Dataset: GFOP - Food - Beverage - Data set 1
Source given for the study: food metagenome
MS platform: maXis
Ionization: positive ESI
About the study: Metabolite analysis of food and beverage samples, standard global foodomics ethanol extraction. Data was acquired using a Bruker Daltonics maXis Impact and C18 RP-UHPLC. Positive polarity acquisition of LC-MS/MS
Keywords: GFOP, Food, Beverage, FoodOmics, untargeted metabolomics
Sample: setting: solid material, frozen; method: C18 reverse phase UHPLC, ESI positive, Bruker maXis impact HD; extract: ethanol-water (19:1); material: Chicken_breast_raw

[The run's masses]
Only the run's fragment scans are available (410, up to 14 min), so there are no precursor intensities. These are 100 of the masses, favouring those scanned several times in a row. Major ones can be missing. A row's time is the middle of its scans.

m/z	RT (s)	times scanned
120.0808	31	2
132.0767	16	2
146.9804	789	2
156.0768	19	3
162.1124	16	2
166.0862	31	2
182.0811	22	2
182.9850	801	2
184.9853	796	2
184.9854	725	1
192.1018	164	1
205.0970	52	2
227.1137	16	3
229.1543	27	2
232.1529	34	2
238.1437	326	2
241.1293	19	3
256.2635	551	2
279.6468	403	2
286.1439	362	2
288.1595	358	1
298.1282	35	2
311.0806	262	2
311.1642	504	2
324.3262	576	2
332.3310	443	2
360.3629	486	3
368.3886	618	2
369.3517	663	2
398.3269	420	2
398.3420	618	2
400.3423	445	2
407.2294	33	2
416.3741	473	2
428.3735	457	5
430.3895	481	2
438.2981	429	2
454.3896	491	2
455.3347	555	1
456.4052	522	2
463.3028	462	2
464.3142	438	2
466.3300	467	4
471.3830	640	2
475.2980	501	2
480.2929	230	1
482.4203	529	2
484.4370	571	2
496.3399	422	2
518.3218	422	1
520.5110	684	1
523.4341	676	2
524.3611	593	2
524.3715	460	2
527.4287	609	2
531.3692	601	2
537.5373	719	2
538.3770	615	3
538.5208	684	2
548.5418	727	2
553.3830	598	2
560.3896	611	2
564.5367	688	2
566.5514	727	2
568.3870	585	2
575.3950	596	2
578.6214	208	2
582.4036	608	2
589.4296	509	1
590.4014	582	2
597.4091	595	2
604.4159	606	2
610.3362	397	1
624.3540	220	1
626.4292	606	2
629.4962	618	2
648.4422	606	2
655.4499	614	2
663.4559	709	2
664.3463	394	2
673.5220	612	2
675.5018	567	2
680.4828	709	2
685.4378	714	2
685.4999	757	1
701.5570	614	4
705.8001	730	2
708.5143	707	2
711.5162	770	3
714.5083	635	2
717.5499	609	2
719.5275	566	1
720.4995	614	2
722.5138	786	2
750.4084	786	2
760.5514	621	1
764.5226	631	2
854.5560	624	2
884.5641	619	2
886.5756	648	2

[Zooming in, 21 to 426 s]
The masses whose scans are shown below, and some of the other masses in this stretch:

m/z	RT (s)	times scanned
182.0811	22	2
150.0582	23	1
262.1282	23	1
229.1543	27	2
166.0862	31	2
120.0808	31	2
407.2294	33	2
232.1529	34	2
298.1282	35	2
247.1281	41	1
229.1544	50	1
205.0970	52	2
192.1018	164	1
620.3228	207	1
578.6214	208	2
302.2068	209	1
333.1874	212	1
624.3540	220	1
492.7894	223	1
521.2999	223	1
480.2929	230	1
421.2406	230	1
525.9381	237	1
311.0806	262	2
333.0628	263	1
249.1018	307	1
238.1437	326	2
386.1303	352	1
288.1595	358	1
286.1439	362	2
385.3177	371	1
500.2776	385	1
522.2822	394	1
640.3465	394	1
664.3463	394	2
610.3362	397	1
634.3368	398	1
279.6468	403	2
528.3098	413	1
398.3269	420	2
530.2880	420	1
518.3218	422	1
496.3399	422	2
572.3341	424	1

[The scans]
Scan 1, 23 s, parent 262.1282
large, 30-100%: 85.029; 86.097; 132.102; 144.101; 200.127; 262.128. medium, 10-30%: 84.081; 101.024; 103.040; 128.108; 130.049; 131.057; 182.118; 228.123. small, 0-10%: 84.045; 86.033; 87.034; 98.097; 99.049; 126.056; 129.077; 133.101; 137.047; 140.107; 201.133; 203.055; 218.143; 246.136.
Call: A weak lead: CAR 4:1;O2, C11H19NO6, [M+H]+.
Peaks: m/z 84.081 C5H10N+ | m/z 85.029 C4H5O2+ | m/z 86.097 C5H12N+ | m/z 98.097 C6H12N+ | m/z 101.024 C4H5O3+ | m/z 126.056 C6H8NO2+ | m/z 128.108 C7H14NO+ | m/z 130.049 C5H8NO3+ | m/z 132.102 C6H14NO2+ | m/z 133.101 C10H13+ | m/z 140.107 C8H14NO+ | m/z 182.118 C10H16NO2+ (CH4O4 lost) | m/z 200.127 C10H18NO3+ (CH2O3 lost) | m/z 203.055 C8H11O6+ (C3H9N lost) | m/z 262.128 C11H20NO6+ precursor

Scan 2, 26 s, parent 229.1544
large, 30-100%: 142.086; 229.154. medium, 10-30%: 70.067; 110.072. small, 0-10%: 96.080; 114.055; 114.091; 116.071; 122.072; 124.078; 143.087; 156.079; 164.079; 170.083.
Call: Likely Tmap, CC(C(=O)N1CCCC1C(=O)[O-])[N+](C)(C)C (C11H21N2O3, [M]+).
Peaks: m/z 114.055 C5H8NO2+ | m/z 114.091 C6H12NO+ | m/z 142.086 C7H12NO2+ (C4H9NO lost) | m/z 229.154 C11H21N2O3+ precursor
Ranked candidates for C11H20N2O3 [M]+: Tmap, CC(C(=O)N1CCCC1C(=O)[O-])[N+](C)(C)C, p=77% | something else, p=23%

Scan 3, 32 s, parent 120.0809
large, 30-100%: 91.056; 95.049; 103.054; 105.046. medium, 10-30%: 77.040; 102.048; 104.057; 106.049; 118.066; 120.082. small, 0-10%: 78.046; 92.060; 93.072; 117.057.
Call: Composition C8H10N+; not identified further. A better scan would help confirm this.

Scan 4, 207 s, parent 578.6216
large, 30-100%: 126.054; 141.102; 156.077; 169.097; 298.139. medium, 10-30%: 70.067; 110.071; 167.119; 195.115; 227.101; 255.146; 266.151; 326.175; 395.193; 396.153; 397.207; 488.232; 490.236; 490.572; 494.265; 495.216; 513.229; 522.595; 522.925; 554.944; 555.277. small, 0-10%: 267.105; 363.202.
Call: Fragments with one fitting formula: 156.077 C6H10N3O2+, 110.071 C5H8N3+. Possible markers: 110.071 (histidine immonium).

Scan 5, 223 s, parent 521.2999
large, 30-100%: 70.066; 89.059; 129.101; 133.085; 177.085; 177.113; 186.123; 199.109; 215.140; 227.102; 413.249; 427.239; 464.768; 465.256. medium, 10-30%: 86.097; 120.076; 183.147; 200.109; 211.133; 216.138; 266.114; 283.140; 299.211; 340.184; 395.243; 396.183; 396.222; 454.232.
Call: Fragments with one fitting formula: 89.059 C4H9O2+, 86.097 C5H12N+, 70.066 C4H8N+. Possible markers: 89.059 (polyethylene glycol unit), 86.097 (leucine or isoleucine immonium), 70.066 (proline immonium).

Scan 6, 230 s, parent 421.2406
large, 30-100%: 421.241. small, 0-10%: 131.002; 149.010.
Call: Tentative composition C19H34N4NaO5+. Another ion of the same compound would help confirm this.

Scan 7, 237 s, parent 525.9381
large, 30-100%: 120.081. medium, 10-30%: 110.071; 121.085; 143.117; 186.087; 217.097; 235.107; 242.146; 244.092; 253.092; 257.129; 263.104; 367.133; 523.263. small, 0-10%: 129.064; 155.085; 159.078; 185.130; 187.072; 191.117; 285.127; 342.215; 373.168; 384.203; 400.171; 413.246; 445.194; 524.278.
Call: Fragments with one fitting formula: 155.085 C12H11+, 120.081 C8H10N+, 110.071 C5H8N3+. Possible markers: 120.081 (phenylalanine immonium), 110.071 (histidine immonium).

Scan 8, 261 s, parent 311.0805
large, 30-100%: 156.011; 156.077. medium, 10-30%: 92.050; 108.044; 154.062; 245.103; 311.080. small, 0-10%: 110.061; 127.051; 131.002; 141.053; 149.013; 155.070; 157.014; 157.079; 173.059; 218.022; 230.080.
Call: Likely Sulfadimethoxine, COc1cc(NS(=O)(=O)c2ccc(N)cc2)nc(OC)n1 (C12H14N4O4S, [M+H]+). Class: Benzene and substituted derivatives.
Peaks: m/z 92.050 C6H6N+ (piece *c1ccc(N)cc1) | m/z 108.044 C6H6NO+ | m/z 127.051 C5H7N2O2+ | m/z 154.062 C6H8N3O2+ (piece *Nc1cc(OC)nc(OC)n1) | m/z 156.011 C6H6NO2S+ (piece *S(=O)(=O)c1ccc(N)cc1) | m/z 156.077 C6H10N3O2+ (piece *Nc1cc(OC)nc(OC)n1) | m/z 245.103 C12H13N4O2+ (H2O2S lost) | m/z 311.080 C12H15N4O4S+ precursor
Ranked candidates for C12H14N4O4S [M+H]+: Sulfadimethoxine, COc1cc(NS(=O)(=O)c2ccc(N)cc2)nc(OC)n1, p=79% | sulphamoprine, COc1cc(OC)nc(NS(=O)(=O)c2ccc(N)cc2)n1, p=9% | Sulfadoxine, COc1ncnc(NS(=O)(=O)c2ccc(N)cc2)c1OC, p=5% | something else, p=7%

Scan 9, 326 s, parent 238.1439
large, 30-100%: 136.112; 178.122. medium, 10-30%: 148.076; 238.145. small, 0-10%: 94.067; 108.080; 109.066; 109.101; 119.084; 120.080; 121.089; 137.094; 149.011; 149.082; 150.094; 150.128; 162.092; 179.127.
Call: Composition C13H20NO3+; not identified further. A better scan would help confirm this.

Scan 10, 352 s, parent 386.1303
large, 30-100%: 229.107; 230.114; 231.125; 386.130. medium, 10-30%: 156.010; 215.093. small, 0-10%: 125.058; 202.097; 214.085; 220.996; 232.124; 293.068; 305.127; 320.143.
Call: Likely formula C18H19N5O3S ([M+H]+, ion C18H20N5O3S+).

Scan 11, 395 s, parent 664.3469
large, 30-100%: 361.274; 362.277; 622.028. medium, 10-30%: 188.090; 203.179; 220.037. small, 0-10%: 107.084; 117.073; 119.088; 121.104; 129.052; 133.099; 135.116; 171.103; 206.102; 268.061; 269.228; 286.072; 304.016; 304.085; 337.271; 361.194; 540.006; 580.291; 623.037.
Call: Likely formula C31H54NO12P ([M+H]+, ion C31H55NO12P+). Class: Glycerophospholipids.
Peaks: m/z 203.179 C15H23+ | m/z 220.037 C7H11NO5P+ | m/z 286.072 C15H12NO5+ | m/z 361.274 C23H37O3+ | m/z 580.291 C26H47NO11P+ (C5H8O lost)
Ranked candidates for C31H54NO12P [M+H]+: CCCCCC=CCC=CCC=CCC=CCCCC(=O)OC(CO)COP(=O)(O)OCCNCC1(O)OCC(O)C(O)C1O (in silico), p=15% | CCCCCC=CCC=CCC=CCC=CCCCC(=O)OCC(O)COP(=O)(O)OCCNCC1(O)OCC(O)C(O)C1O (in silico), p=6% | something else, p=79%

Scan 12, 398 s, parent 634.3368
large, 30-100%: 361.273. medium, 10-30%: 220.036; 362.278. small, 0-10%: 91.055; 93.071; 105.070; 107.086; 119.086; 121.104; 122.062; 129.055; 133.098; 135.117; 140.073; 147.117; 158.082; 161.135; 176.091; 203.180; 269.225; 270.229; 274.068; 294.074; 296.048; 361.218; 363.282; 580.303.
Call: Tentative composition C30H53NO11P+.
Peaks: m/z 119.086 C9H11+ | m/z 129.055 C6H9O3+ | m/z 147.117 C11H15+ | m/z 158.082 C7H12NO3+ | m/z 176.091 C7H14NO4+ | m/z 203.180 C15H23+ | m/z 361.273 C23H37O3+

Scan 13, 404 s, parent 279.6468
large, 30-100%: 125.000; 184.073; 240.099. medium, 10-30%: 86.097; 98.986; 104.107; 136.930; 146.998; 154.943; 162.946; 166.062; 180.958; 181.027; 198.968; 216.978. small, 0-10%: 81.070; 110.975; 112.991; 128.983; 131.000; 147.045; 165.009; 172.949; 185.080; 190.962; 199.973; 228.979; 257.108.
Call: Not annotated.

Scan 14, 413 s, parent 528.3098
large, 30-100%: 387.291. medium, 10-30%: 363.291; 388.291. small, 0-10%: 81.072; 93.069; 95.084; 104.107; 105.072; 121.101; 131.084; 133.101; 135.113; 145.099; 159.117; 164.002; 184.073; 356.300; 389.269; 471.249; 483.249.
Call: Composition C27H47NO7P+; not identified further. Class: Glycerophospholipids.
Peaks: m/z 93.069 C7H9+ | m/z 104.107 C5H14NO+ | m/z 121.101 C9H13+ | m/z 133.101 C10H13+ | m/z 184.073 C5H15NO4P+ | m/z 363.291 C23H39O3+ | m/z 387.291 C25H39O3+ | m/z 389.269 C24H37O4+ | m/z 471.249 C24H40O7P+ (C3H7N lost) | m/z 483.249 C25H40O7P+ (C2H7N lost)

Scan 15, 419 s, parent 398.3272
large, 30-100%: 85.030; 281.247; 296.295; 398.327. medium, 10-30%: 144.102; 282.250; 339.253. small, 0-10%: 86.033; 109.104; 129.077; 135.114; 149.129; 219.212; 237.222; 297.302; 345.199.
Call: [M+H]+ of CAR 16:1, C23H43NO4 (rule-based lipid annotation).
Peaks: m/z 144.102 C7H14NO2+ | m/z 219.212 C16H27+ | m/z 237.222 C16H29O+ | m/z 281.247 C18H33O2+ | m/z 296.295 C19H38NO+ | m/z 339.253 C20H35O4+ (C3H9N lost) | m/z 398.327 C23H44NO4+ precursor

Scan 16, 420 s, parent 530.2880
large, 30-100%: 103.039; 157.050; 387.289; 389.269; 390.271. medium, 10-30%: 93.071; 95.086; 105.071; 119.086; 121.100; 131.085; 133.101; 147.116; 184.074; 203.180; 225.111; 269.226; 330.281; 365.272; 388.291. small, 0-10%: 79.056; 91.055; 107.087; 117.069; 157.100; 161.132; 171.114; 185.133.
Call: Composition C26H45NO8P+; not identified further. Class: Glycerophospholipids.
Peaks: m/z 91.055 C7H7+ | m/z 95.086 C7H11+ | m/z 103.039 C4H7O3+ | m/z 105.071 C8H9+ | m/z 107.087 C8H11+ | m/z 119.086 C9H11+ | m/z 131.085 C10H11+ | m/z 133.101 C10H13+ | m/z 157.050 C7H9O4+ | m/z 184.074 C5H15NO4P+ | m/z 185.133 C14H17+ | m/z 203.180 C15H23+ | m/z 269.226 C20H29+ | m/z 330.281 C22H36NO+ | m/z 365.272 C25H35NO+• | m/z 387.289 C25H39O3+ | m/z 389.269 C24H37O4+

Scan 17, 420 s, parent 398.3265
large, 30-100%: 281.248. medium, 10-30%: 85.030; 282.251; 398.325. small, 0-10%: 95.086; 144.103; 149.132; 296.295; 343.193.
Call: Tentative composition C23H44NO4+.
Peaks: m/z 281.248 C18H33O2+ | m/z 296.295 C19H38NO+ | m/z 398.325 C23H44NO4+ precursor

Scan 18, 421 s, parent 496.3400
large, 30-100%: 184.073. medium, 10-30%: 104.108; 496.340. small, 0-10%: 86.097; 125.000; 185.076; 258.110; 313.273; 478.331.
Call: lysophosphatidylcholine; LPC 16:0; C24H50NO7P; [M+H]+. The spectrum gives chain length, not branching or attachment site.
Peaks: m/z 86.097 C5H12N+ | m/z 104.108 C5H14NO+ | m/z 125.000 C2H6O4P+ | m/z 184.073 C5H15NO4P+ | m/z 313.273 C19H37O3+ | m/z 478.331 C24H49NO6P+ (H2O lost) | m/z 496.340 C24H51NO7P+ precursor

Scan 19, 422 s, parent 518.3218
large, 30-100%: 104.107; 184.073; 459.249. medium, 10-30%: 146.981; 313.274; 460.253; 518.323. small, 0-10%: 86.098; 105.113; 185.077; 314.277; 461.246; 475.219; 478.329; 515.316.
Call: Comes out with scan 18, and the two masses fit one molecule, C24H50NO7P, as [M+H]+ there and [M+Na]+ here. [M+Na]+ of LPC 16:0, C24H50NO7P.
Peaks: m/z 104.107 C5H14NO+ | m/z 146.981 C2H5NaO4P+ | m/z 313.274 C19H37O3+ | m/z 459.249 C21H41NaO7P+ (C3H9N lost) | m/z 518.323 C24H50NNaO7P+ precursor

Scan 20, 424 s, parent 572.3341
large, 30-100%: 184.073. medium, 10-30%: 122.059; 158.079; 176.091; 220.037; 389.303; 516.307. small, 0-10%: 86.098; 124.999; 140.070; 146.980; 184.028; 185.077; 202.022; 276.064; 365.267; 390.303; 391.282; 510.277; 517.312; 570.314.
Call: Tentative composition C29H51NO8P+.
Peaks: m/z 140.070 C7H10NO2+ | m/z 176.091 C7H14NO4+ | m/z 184.073 C5H15NO4P+ | m/z 220.037 C7H11NO5P+ | m/z 276.064 C10H15NO6P+ | m/z 390.303 C24H40NO3+ | m/z 516.307 C26H47NO7P+ (C3H4O lost)

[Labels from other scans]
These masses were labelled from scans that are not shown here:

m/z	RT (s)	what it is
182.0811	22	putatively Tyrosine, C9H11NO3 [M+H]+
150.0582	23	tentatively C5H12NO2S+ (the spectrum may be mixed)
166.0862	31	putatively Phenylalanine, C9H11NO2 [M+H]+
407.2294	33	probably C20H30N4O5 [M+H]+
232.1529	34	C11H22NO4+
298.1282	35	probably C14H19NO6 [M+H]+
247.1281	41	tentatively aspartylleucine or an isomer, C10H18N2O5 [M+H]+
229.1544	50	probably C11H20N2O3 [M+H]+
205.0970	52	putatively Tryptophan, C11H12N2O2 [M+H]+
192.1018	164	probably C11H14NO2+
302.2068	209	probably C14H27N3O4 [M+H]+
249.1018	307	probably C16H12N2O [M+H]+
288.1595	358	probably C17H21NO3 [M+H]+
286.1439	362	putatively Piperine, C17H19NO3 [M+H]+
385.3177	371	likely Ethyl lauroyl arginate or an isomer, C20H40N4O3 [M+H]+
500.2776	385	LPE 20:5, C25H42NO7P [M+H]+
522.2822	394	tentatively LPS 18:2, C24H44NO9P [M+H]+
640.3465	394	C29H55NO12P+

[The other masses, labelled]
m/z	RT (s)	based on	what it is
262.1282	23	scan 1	tentatively CAR 4:1;O2, C11H19NO6 [M+H]+
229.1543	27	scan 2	likely Tmap, C11H21N2O3 [M]+
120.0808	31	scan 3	probably C8H10N+
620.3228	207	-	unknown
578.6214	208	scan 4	unknown
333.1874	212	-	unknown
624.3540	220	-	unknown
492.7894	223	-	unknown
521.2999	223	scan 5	unknown
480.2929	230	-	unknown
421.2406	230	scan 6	tentatively C19H34N4NaO5+
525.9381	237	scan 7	unknown
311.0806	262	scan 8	likely Sulfadimethoxine, C12H14N4O4S [M+H]+, often an added standard
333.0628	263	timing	probably [M+Na]+ of the molecule that gives 311.0806 (likely Sulfadimethoxine), often an added standard
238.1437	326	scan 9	probably C13H20NO3+
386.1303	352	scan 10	probably C18H19N5O3S [M+H]+
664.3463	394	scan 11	probably C31H54NO12P [M+H]+
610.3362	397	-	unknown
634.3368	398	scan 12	tentatively C30H53NO11P+
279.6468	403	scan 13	unknown
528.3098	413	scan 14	C27H47NO7P+
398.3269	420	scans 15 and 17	CAR 16:1, C23H43NO4 [M+H]+
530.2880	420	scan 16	C26H45NO8P+
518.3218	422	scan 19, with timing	probably [M+Na]+ of the molecule that gives 496.3399 (LPC 16:0)
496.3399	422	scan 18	LPC 16:0, C24H50NO7P [M+H]+
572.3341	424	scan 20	tentatively C29H51NO8P+

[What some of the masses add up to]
- At 262 s, 2 masses probably come from one molecule, likely Sulfadimethoxine (C12H14N4O4S), often an added standard: 311.0806 [M+H]+ and 333.0628 [M+Na]+.
- At 422 s, 2 masses probably come from one molecule, LPC 16:0 (C24H50NO7P): 496.3399 [M+H]+ and 518.3218 [M+Na]+.